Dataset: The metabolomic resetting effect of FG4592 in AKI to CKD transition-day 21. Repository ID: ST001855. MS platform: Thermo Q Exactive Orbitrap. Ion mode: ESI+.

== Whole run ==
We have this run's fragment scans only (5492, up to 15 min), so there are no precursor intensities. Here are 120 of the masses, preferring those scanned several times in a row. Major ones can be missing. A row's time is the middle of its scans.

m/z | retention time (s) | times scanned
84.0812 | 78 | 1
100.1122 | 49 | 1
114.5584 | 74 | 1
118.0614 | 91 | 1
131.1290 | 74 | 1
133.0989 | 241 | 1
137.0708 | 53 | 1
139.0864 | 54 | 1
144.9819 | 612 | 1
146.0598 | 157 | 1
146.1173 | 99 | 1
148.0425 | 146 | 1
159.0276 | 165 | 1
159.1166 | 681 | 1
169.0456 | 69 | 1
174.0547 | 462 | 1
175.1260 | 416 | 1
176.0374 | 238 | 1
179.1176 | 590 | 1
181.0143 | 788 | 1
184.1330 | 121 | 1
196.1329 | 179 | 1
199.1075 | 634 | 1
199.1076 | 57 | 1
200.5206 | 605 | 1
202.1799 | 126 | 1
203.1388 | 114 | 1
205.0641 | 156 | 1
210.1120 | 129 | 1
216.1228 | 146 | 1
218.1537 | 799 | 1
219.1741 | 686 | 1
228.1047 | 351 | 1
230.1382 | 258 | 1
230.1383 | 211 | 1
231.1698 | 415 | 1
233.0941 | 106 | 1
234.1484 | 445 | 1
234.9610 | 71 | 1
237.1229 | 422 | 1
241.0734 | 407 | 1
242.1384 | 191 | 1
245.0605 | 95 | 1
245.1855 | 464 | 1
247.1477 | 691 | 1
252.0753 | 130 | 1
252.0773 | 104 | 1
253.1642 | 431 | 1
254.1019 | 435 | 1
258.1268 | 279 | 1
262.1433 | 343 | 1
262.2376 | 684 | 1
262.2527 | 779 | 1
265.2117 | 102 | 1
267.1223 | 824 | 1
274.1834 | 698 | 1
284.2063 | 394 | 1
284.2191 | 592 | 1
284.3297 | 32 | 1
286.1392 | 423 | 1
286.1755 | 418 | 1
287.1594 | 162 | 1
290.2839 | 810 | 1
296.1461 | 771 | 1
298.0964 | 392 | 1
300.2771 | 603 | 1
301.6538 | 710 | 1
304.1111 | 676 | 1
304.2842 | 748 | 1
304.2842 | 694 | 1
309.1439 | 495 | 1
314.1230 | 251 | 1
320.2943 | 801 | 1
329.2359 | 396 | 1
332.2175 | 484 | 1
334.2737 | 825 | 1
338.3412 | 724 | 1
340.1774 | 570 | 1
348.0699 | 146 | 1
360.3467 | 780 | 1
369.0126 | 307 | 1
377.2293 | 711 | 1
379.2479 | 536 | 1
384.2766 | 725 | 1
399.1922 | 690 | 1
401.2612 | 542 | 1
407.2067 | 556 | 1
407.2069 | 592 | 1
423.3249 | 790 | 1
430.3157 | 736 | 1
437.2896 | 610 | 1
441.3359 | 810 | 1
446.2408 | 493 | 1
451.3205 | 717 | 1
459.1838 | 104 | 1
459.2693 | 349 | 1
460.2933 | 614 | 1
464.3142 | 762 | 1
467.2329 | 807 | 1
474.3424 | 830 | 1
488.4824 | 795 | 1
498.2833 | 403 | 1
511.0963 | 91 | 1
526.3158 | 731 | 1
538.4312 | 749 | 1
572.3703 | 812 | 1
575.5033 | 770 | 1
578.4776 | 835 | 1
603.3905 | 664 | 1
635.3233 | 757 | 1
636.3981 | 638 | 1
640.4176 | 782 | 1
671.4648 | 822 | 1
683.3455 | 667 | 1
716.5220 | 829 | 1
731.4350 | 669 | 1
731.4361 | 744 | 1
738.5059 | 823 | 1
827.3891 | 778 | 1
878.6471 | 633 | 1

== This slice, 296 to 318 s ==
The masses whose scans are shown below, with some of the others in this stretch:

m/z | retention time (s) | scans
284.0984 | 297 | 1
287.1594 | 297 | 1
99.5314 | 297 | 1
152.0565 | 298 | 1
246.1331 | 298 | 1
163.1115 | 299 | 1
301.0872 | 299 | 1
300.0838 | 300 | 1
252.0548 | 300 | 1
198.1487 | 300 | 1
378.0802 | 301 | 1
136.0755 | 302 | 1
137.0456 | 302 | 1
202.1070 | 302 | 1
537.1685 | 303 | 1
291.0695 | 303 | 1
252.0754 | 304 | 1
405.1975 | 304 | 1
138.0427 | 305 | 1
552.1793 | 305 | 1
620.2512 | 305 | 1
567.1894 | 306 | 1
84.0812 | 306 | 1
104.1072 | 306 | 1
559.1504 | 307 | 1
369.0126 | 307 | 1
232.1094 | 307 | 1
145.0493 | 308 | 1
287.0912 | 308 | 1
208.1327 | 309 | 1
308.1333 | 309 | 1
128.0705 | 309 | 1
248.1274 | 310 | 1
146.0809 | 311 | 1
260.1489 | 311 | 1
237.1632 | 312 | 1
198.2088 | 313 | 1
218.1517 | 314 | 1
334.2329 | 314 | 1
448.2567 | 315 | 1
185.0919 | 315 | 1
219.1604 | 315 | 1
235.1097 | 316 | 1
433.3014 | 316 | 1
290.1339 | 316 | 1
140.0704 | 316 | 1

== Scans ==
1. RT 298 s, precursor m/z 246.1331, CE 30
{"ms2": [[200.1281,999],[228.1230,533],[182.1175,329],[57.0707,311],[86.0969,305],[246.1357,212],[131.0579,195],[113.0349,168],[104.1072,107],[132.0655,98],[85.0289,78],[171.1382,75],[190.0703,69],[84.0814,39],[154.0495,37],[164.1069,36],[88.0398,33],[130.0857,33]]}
Ion C11H20NO5+, likely [M+H]+ of C11H19NO5; structure open.
Chance of each structure for C11H19NO5 [M+H]+:
CC(C)CC(C(=O)O)N1CC(O)CC1C(=O)O: 0.24
CCC(C)C(C(=O)O)N1CC(O)CC1C(=O)O (in silico): 0.05
not listed: 0.71
Peak assignments:
246.1357: precursor
228.1230: C11H18NO4+ loss of H2O
200.1281: C10H18NO3+ loss of CH2O2
182.1175: C10H16NO2+ loss of CH2O2 + H2O
171.1382: C10H19O2+ loss of CHNO3
132.0655: C5H10NO3+ loss of C6H10O2
104.1072: C5H14NO+ loss of C6H6O4
86.0969: C5H12N+ loss of C6H8O5
85.0289: C4H5O2+ loss of C7H15NO3
57.0707: C4H9+ loss of C7H11NO5

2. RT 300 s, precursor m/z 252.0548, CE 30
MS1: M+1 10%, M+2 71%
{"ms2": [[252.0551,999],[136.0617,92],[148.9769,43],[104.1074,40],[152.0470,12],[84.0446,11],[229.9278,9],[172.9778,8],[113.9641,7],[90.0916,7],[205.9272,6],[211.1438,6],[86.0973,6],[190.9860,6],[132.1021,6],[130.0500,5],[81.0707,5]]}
By mass alone: 132.1021 C6H14NO2+, 130.0500 C5H8NO3+, 90.0916 C4H12NO+, 84.0446 C4H6NO+. No formula scored well. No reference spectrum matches.

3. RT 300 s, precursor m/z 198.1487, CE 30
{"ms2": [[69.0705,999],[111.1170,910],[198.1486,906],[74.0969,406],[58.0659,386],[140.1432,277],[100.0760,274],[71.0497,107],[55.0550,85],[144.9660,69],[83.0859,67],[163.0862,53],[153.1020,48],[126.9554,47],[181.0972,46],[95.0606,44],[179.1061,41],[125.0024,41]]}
Best ion formula, uncertain: C11H20NO2+. The spectrum may be mixed.
Peak assignments:
198.1486: precursor
140.1432: C9H18N+ loss of C2H2O2
111.1170: C8H15+ loss of C3H5NO2
100.0760: C5H10NO+ loss of C6H10O
83.0859: C6H11+ loss of C5H9NO2
74.0969: C4H12N+ loss of C7H8O2
71.0497: C4H7O+ loss of C7H13NO
69.0705: C5H9+ loss of C6H11NO2
58.0659: C3H8N+ loss of C8H12O2
55.0550: C4H7+ loss of C7H13NO2

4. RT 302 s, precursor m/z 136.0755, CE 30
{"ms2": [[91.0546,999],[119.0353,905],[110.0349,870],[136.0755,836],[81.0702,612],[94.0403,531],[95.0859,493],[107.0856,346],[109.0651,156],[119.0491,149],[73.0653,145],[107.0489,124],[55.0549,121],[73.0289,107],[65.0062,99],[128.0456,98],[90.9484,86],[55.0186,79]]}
The ion is C8H10NO+. The spectrum may be mixed.

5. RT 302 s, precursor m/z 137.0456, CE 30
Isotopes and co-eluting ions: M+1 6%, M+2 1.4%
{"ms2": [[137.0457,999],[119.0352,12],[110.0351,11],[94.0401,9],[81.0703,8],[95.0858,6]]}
The ion is C5H5N4O+. Likely class: Imidazopyrimidines.
Peak assignments:
137.0457: precursor
119.0352: C5H3N4+ loss of H2O
110.0351: C4H4N3O+ loss of HCN
94.0401: C4H4N3+ loss of HNCO

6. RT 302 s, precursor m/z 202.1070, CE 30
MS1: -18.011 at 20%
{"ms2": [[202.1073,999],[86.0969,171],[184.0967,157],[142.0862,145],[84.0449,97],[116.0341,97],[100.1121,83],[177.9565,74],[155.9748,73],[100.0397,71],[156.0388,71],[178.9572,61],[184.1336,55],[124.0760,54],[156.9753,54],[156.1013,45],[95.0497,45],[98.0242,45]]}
The ion is C9H16NO4+.
Peak assignments:
202.1073: precursor
184.0967: C9H14NO3+ loss of H2O
156.1013: C8H14NO2+ loss of CH2O2
142.0862: C7H12NO2+ loss of C2H4O2
124.0760: C7H10NO+ loss of C2H6O3
116.0341: C4H6NO3+ loss of C5H10O
100.1121: C6H14N+ loss of C3H2O4
100.0397: C4H6NO2+ loss of C5H10O2
98.0242: C4H4NO2+ loss of C5H12O2
95.0497: C6H7O+ loss of C3H9NO3
86.0969: C5H12N+ loss of C4H4O4
84.0449: C4H6NO+ loss of C5H10O3

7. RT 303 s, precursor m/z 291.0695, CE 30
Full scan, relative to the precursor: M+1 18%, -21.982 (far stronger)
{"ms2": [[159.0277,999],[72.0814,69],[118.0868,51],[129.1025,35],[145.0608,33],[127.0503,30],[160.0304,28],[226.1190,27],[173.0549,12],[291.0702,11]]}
[M+Na]+ of C10H12N4O5, probably Inosine, O=c1nc[nH]c2c1ncn2C1OC(CO)C(O)C1O. Likely class: Purine nucleosides.
Chance of each structure for C10H12N4O5 [M+Na]+:
Inosine, O=c1nc[nH]c2c1ncn2C1OC(CO)C(O)C1O: 0.72
Allopurinol riboside, OCC1OC(n2ncc3c(O)ncnc32)C(O)C1O: 0.04
not listed: 0.24
Peak assignments:
291.0702: precursor
159.0277: C5H4N4NaO+ loss of C5H8O4
72.0814: C4H10N+

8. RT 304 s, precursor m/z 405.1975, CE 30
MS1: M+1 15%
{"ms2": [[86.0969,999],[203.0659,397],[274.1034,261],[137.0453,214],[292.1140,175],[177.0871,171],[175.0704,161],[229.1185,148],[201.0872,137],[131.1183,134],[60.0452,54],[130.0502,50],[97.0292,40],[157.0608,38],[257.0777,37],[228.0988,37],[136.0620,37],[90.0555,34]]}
Ion C16H29N4O8+, likely [M+H]+ of C16H28N4O8; structure open.
Chance of each structure for C16H28N4O8 [M+H]+:
CC(C)CC(N)C(=O)NC(CC(=O)O)C(=O)NC(CO)C(=O)NC(C)C(=O)O (in silico): 0.09
CCC(C)C(N)C(=O)NC(CC(=O)O)C(=O)NC(CO)C(=O)NC(C)C(=O)O (in silico): 0.04
not listed: 0.87
Peak assignments:
292.1140: C10H18N3O7+ loss of C6H11NO
274.1034: C10H16N3O6+ loss of C6H13NO2
229.1185: C10H17N2O4+ loss of C6H12N2O4
203.0659: C7H11N2O5+
201.0872: C8H13N2O4+
177.0871: C6H13N2O4+
131.1183: C6H15N2O+
130.0502: C5H8NO3+
86.0969: C5H12N+
60.0452: C2H6NO+

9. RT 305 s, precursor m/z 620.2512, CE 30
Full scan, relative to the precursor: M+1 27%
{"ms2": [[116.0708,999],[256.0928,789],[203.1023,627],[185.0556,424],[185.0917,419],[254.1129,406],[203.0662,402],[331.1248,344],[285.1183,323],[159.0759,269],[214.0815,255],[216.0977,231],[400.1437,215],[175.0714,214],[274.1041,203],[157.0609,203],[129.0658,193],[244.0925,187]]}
By mass alone: 157.0609 C6H9N2O3+, 129.0658 C5H9N2O2+, 116.0708 C5H10NO2+. Tentative formulas, best first: C23H38N7O13+ 0.27. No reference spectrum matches.

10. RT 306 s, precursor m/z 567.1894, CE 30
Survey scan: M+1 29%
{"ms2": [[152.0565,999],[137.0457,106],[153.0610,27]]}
Best ion formula, uncertain: C20H27N10O10+. This ion alone may not settle the call.

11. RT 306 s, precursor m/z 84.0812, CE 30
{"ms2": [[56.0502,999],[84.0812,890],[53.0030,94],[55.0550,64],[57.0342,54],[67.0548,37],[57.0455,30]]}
The ion is C5H10N+.
Chance of each structure for C5H9N [M+H]+:
Pentanenitrile, CCCCC#N: 0.19
2-methyl-3-methylideneazetidine, C=C1CNC1C: 0.04
not listed: 0.77
Peak assignments:
84.0812: precursor
56.0502: C3H6N+ loss of C2H4
55.0550: C4H7+ loss of CH3N

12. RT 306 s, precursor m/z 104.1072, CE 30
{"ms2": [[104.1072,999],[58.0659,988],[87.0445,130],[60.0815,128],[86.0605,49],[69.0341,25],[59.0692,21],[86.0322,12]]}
The ion is C5H14NO+.
Peak assignments:
104.1072: precursor
60.0815: C3H10N+ loss of C2H4O
58.0659: C3H8N+ loss of C2H6O

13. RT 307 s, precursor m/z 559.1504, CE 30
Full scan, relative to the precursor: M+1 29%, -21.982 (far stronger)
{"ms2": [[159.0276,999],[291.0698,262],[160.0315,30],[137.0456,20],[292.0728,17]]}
Comes out with scan 7, and together they fit one molecule, C10H12N4O5, as [M+Na]+ there and [2M+Na]+ here. So this ion is probably C20H24N8NaO10+.

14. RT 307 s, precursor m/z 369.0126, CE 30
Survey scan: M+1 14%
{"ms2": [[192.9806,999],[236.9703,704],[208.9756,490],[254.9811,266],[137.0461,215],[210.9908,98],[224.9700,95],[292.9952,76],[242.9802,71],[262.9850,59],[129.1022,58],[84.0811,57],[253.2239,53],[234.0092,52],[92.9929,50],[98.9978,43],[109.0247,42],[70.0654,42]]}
Reads as inorganic or metal-containing ion.

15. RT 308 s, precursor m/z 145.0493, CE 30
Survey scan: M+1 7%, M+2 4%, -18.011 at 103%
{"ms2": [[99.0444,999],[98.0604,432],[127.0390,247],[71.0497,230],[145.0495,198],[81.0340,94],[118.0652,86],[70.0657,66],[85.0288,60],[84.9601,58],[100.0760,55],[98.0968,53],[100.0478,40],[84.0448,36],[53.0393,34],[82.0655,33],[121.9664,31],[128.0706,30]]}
The ion is C6H9O4+.
Peak assignments:
145.0495: precursor
127.0390: C6H7O3+ loss of H2O
99.0444: C5H7O2+ loss of CH2O2
85.0288: C4H5O2+ loss of C2H4O2
81.0340: C5H5O+ loss of CH2O2 + H2O
71.0497: C4H7O+ loss of C2H2O3

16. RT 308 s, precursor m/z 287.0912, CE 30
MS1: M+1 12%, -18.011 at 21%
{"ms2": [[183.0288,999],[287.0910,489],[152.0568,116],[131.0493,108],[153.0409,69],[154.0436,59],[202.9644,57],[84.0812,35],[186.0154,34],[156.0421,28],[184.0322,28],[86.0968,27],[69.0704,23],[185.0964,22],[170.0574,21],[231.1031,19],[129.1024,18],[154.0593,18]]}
Ion C16H15O5+, likely [M+H]+ of C16H14O5; structure open.
Peak assignments:
287.0910: precursor
183.0288: C8H7O5+ loss of C8H8
131.0493: C9H7O+ loss of C7H8O4

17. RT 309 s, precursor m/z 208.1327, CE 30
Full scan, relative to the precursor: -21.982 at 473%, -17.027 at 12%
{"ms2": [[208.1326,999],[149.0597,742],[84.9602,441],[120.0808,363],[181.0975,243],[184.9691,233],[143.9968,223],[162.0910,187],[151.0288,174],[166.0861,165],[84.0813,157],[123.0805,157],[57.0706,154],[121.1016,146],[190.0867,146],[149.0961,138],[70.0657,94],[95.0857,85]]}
The ion is C12H18NO2+.
Peak assignments:
208.1326: precursor
166.0861: C9H12NO2+ loss of C3H6
162.0910: C10H12NO+ loss of C2H6O
149.0961: C10H13O+ loss of C2H5NO
149.0597: C9H9O2+ loss of C3H9N
123.0805: C8H11O+ loss of C4H7NO
121.1016: C9H13+ loss of C3H5NO2
120.0808: C8H10N+ loss of C4H8O2
95.0857: C7H11+ loss of C5H7NO2
84.0813: C5H10N+ loss of C7H8O2
70.0657: C4H8N+ loss of C8H10O2
57.0706: C4H9+ loss of C8H9NO2

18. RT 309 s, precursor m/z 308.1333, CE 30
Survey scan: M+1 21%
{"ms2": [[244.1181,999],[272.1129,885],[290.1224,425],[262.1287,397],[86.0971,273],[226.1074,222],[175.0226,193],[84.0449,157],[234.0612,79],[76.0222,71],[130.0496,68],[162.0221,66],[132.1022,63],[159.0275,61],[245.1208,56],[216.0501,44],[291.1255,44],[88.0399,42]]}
Ion C12H22NO8+, likely [M+H]+ of C12H21NO8; structure open.
Chance of each structure for C12H21NO8 [M+H]+:
CC(C)CC(NC(=O)C1OC(O)C(O)C(O)C1O)C(=O)O (in silico): 0.10
not listed: 0.90
Peak assignments:
272.1129: C12H18NO6+ loss of 2 H2O
262.1287: C11H20NO6+ loss of CH2O2
244.1181: C11H18NO5+ loss of CH2O2 + H2O
234.0612: C8H12NO7+ loss of C4H10O
226.1074: C11H16NO4+
132.1022: C6H14NO2+ loss of C6H8O6
130.0496: C5H8NO3+ loss of C7H14O5
88.0399: C3H6NO2+
86.0971: C5H12N+
84.0449: C4H6NO+

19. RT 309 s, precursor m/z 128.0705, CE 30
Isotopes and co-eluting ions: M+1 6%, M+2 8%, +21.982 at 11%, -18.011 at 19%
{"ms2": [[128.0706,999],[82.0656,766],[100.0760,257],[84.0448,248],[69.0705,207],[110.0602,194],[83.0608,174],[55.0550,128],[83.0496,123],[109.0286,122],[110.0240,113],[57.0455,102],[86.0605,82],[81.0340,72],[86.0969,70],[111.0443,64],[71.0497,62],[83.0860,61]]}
Best ion formula, uncertain: C6H10NO2+.
Peak assignments:
128.0706: precursor
111.0443: C6H7O2+ loss of NH3
110.0602: C6H8NO+ loss of H2O
100.0760: C5H10NO+ loss of CO
86.0605: C4H8NO+ loss of C2H2O
84.0448: C4H6NO+ loss of C2H4O
83.0496: C5H7O+ loss of CH3NO
82.0656: C5H8N+ loss of CH2O2
81.0340: C5H5O+ loss of CH5NO
71.0497: C4H7O+ loss of C2H3NO
69.0705: C5H9+ loss of CHNO2
55.0550: C4H7+ loss of C2H3NO2

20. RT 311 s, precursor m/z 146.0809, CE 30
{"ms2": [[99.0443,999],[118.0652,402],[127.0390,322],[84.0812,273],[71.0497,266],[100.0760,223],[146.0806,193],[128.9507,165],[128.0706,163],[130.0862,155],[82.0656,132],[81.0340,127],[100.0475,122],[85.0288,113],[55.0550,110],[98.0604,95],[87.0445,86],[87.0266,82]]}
The ion is C6H12NO3+.
Peak assignments:
146.0806: precursor
128.0706: C6H10NO2+ loss of H2O
100.0760: C5H10NO+ loss of CH2O2
99.0443: C5H7O2+ loss of CH5NO
98.0604: C5H8NO+ loss of CH4O2
87.0445: C4H7O2+ loss of C2H5NO
85.0288: C4H5O2+ loss of C2H7NO
84.0812: C5H10N+ loss of CH2O3
82.0656: C5H8N+ loss of CH2O2 + H2O
81.0340: C5H5O+
71.0497: C4H7O+ loss of C2H5NO2
55.0550: C4H7+ loss of C2H5NO3

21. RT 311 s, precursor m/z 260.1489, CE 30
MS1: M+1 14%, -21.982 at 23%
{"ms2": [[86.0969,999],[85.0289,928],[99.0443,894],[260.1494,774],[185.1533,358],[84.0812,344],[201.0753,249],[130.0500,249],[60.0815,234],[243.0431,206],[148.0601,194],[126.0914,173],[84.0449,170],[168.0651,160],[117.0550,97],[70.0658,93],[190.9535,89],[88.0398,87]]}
[M+H]+ of CAR 5:1;O, C12H21NO5 (rule-based lipid annotation). Only the carbons, unsaturation and extra oxygens of the chain are known.
Peak assignments:
260.1494: precursor
201.0753: C9H13O5+ loss of C3H9N
185.1533: C11H21O2+ loss of CHNO3
148.0601: C5H10NO4+ loss of C7H12O
130.0500: C5H8NO3+ loss of C7H14O2
126.0914: C7H12NO+ loss of C5H10O4
117.0550: C5H9O3+ loss of C7H13NO2
99.0443: C5H7O2+ loss of C7H15NO3
88.0398: C3H6NO2+ loss of C9H16O3
86.0969: C5H12N+ loss of C7H10O5
85.0289: C4H5O2+ loss of C8H17NO3
84.0812: C5H10N+ loss of C7H12O5
84.0449: C4H6NO+ loss of C8H16O4
70.0658: C4H8N+ loss of C8H14O5
60.0815: C3H10N+

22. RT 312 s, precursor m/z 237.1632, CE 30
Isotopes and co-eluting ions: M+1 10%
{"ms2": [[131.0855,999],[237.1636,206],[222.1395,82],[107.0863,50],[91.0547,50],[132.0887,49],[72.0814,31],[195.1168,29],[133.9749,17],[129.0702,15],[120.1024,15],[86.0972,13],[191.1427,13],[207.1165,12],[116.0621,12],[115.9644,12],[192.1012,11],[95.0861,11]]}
The ion is C18H21+.
Chance of each structure:
1,1-bis(3,5-dimethylphenyl)ethanol, Cc1cc(C)cc(C(C)(O)c2cc(C)cc(C)c2)c1 as [M+H-H2O]+: 0.08
4-[1-(3,4-dimethylphenyl)ethenyl]-1,2-dimethylbenzene, C=C(c1ccc(C)c(C)c1)c1ccc(C)c(C)c1 as [M+H]+: 0.05
1-[1-(3,5-dimethylphenyl)ethenyl]-3,5-dimethylbenzene, C=C(c1cc(C)cc(C)c1)c1cc(C)cc(C)c1 as [M+H]+: 0.04
1,1-bis(2,5-dimethylphenyl)ethanol, Cc1ccc(C)c(C(C)(O)c2cc(C)ccc2C)c1 as [M+H-H2O]+: 0.03
not listed: 0.80
Peak assignments:
237.1636: precursor
131.0855: C10H11+ loss of C8H10
107.0863: C8H11+ loss of C10H10
91.0547: C7H7+ loss of C11H14

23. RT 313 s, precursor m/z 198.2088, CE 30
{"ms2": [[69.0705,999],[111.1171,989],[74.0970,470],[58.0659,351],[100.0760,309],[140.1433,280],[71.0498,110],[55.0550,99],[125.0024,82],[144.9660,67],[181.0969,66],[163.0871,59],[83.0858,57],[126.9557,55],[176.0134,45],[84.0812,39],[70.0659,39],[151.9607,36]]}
By mass alone: 140.1433 C9H18N+. No formula scored well. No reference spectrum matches. The spectrum may be mixed.

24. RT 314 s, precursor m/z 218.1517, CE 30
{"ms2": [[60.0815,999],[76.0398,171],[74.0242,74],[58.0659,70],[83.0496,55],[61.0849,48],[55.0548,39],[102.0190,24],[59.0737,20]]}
By mass alone: 83.0496 C5H7O+, 76.0398 C2H6NO2+, 74.0242 C2H4NO2+, 60.0815 C3H10N+. No formula scored well. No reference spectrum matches. The spectrum may be mixed.

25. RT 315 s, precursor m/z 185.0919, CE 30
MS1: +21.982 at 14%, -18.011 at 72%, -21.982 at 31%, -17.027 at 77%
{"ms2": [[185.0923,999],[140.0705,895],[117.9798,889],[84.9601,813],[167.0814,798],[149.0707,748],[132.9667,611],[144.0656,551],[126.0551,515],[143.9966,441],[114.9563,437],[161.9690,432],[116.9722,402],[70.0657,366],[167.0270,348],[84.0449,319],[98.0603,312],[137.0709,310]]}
Best ion formula, uncertain: C8H13N2O3+.
Peak assignments:
185.0923: precursor
167.0814: C8H11N2O2+ loss of H2O
149.0707: C8H9N2O+ loss of 2 H2O
144.0656: C6H10NO3+ loss of C2H3N
140.0705: C7H10NO2+ loss of CH3NO
137.0709: C7H9N2O+ loss of CH4O2
126.0551: C6H8NO2+ loss of C2H5NO
98.0603: C5H8NO+ loss of C3H5NO2
84.0449: C4H6NO+ loss of C4H7NO2
70.0657: C4H8N+ loss of C4H5NO3

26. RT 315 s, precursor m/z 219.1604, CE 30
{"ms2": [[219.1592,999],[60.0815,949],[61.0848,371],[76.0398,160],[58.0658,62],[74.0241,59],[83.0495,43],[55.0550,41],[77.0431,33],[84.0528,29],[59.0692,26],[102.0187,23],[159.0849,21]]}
By mass alone: 60.0815 C3H10N+, 58.0658 C3H8N+. No formula scored well. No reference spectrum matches.

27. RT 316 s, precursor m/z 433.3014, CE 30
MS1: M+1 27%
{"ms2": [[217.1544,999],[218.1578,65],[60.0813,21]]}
Best ion formula, uncertain: C20H41N4O6+.
Peak assignments:
217.1544: C10H21N2O3+

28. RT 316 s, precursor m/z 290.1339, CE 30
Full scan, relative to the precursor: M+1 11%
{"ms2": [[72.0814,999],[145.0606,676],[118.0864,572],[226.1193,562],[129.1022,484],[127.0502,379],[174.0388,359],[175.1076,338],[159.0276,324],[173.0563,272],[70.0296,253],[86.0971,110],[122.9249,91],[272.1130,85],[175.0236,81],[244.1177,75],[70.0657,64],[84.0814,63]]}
Ion C11H20N3O6+, likely [M+H]+ of C11H19N3O6; structure open.
Chance of each structure for C11H19N3O6 [M+H]+:
Asp-Gly-Val, CC(C)C(NC(=O)CNC(=O)C(N)CC(=O)O)C(=O)O: 0.14
CC(C)C(NC(=O)CNC(=O)CC(N)C(=O)O)C(=O)O (in silico): 0.04
not listed: 0.82
Peak assignments:
226.1193: C10H16N3O3+ loss of CH2O2 + H2O
175.1076: C7H15N2O3+ loss of C4H5NO3
175.0236: C6H7O6+ loss of C5H13N3
173.0563: C6H9N2O4+ loss of C5H11NO2
159.0276: C4H5N3O4+•
145.0606: C5H9N2O3+ loss of C6H11NO3
129.1022: C6H13N2O+ loss of C5H7NO5
127.0502: C5H7N2O2+ loss of C6H13NO4
118.0864: C5H12NO2+ loss of C6H8N2O4
86.0971: C5H12N+
84.0814: C5H10N+
72.0814: C4H10N+
70.0657: C4H8N+
70.0296: C3H4NO+

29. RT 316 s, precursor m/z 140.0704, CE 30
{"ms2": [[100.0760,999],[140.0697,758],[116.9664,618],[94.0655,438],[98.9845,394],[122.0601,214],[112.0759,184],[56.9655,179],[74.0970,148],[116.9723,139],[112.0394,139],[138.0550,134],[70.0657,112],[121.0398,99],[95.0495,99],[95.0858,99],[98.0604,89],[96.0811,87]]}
The ion is C7H10NO2+.
Peak assignments:
140.0697: precursor
122.0601: C7H8NO+ loss of H2O
112.0759: C6H10NO+ loss of CO
112.0394: C5H6NO2+ loss of C2H4
98.0604: C5H8NO+ loss of C2H2O
96.0811: C6H10N+ loss of CO2
95.0495: C6H7O+ loss of CH3NO
94.0655: C6H8N+ loss of CH2O2
70.0657: C4H8N+ loss of C3H2O2

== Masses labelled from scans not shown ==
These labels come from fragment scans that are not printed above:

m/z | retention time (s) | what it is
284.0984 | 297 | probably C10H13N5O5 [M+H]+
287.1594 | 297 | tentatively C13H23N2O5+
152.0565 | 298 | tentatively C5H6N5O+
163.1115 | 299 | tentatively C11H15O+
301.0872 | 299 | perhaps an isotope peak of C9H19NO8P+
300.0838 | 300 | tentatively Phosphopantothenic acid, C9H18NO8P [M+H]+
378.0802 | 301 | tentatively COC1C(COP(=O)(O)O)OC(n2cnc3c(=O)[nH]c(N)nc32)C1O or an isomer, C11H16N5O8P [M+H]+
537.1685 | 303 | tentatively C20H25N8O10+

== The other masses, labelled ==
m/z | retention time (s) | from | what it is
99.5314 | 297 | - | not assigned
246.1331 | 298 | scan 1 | probably C11H19NO5 [M+H]+
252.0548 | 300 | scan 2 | not assigned
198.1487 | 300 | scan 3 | tentatively C11H20NO2+ (the spectrum may be mixed)
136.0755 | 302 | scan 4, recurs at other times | probably C8H10NO+ (the spectrum may be mixed) (perhaps background, or a peak's tail)
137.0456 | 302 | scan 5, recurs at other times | C5H5N4O+ (perhaps background, or a peak's tail)
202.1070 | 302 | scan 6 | C9H16NO4+
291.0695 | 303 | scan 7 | likely Inosine, C10H12N4O5 [M+Na]+
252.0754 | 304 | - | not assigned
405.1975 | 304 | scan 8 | probably C16H28N4O8 [M+H]+
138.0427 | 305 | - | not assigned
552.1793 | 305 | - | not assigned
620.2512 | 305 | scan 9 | not assigned
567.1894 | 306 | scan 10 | tentatively C20H27N10O10+
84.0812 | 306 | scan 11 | C5H10N+
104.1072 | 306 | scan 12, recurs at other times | C5H14NO+ (perhaps background, or a peak's tail)
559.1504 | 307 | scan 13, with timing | probably [2M+Na]+ of the molecule that gives 291.0695 (likely Inosine)
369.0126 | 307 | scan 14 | probably an inorganic or metal-containing ion
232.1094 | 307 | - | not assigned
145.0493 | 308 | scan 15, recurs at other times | C6H9O4+ (perhaps background, or a peak's tail)
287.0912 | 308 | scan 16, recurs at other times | probably C16H14O5 [M+H]+ (perhaps background, or a peak's tail)
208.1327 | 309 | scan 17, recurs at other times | C12H18NO2+ (perhaps background, or a peak's tail)
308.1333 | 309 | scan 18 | probably C12H21NO8 [M+H]+
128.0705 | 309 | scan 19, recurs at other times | tentatively C6H10NO2+ (perhaps background, or a peak's tail)
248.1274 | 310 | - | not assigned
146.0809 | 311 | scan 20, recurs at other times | C6H12NO3+ (perhaps background, or a peak's tail)
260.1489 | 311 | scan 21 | CAR 5:1;O, C12H21NO5 [M+H]+
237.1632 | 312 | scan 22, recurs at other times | C18H21+ (perhaps background, or a peak's tail)
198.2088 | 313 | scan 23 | not assigned
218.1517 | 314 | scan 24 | not assigned
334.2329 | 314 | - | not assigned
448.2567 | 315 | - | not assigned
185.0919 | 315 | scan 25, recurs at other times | tentatively C8H13N2O3+ (perhaps background, or a peak's tail)
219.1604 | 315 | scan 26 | not assigned
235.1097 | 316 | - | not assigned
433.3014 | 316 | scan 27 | tentatively C20H41N4O6+
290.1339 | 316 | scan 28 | probably C11H19N3O6 [M+H]+
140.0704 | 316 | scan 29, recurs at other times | C7H10NO2+ (perhaps background, or a peak's tail)

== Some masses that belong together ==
- At 303 s, 2 masses probably come from one molecule, likely Inosine (C10H12N4O5): 291.0695 [M+Na]+ and 559.1504 [2M+Na]+.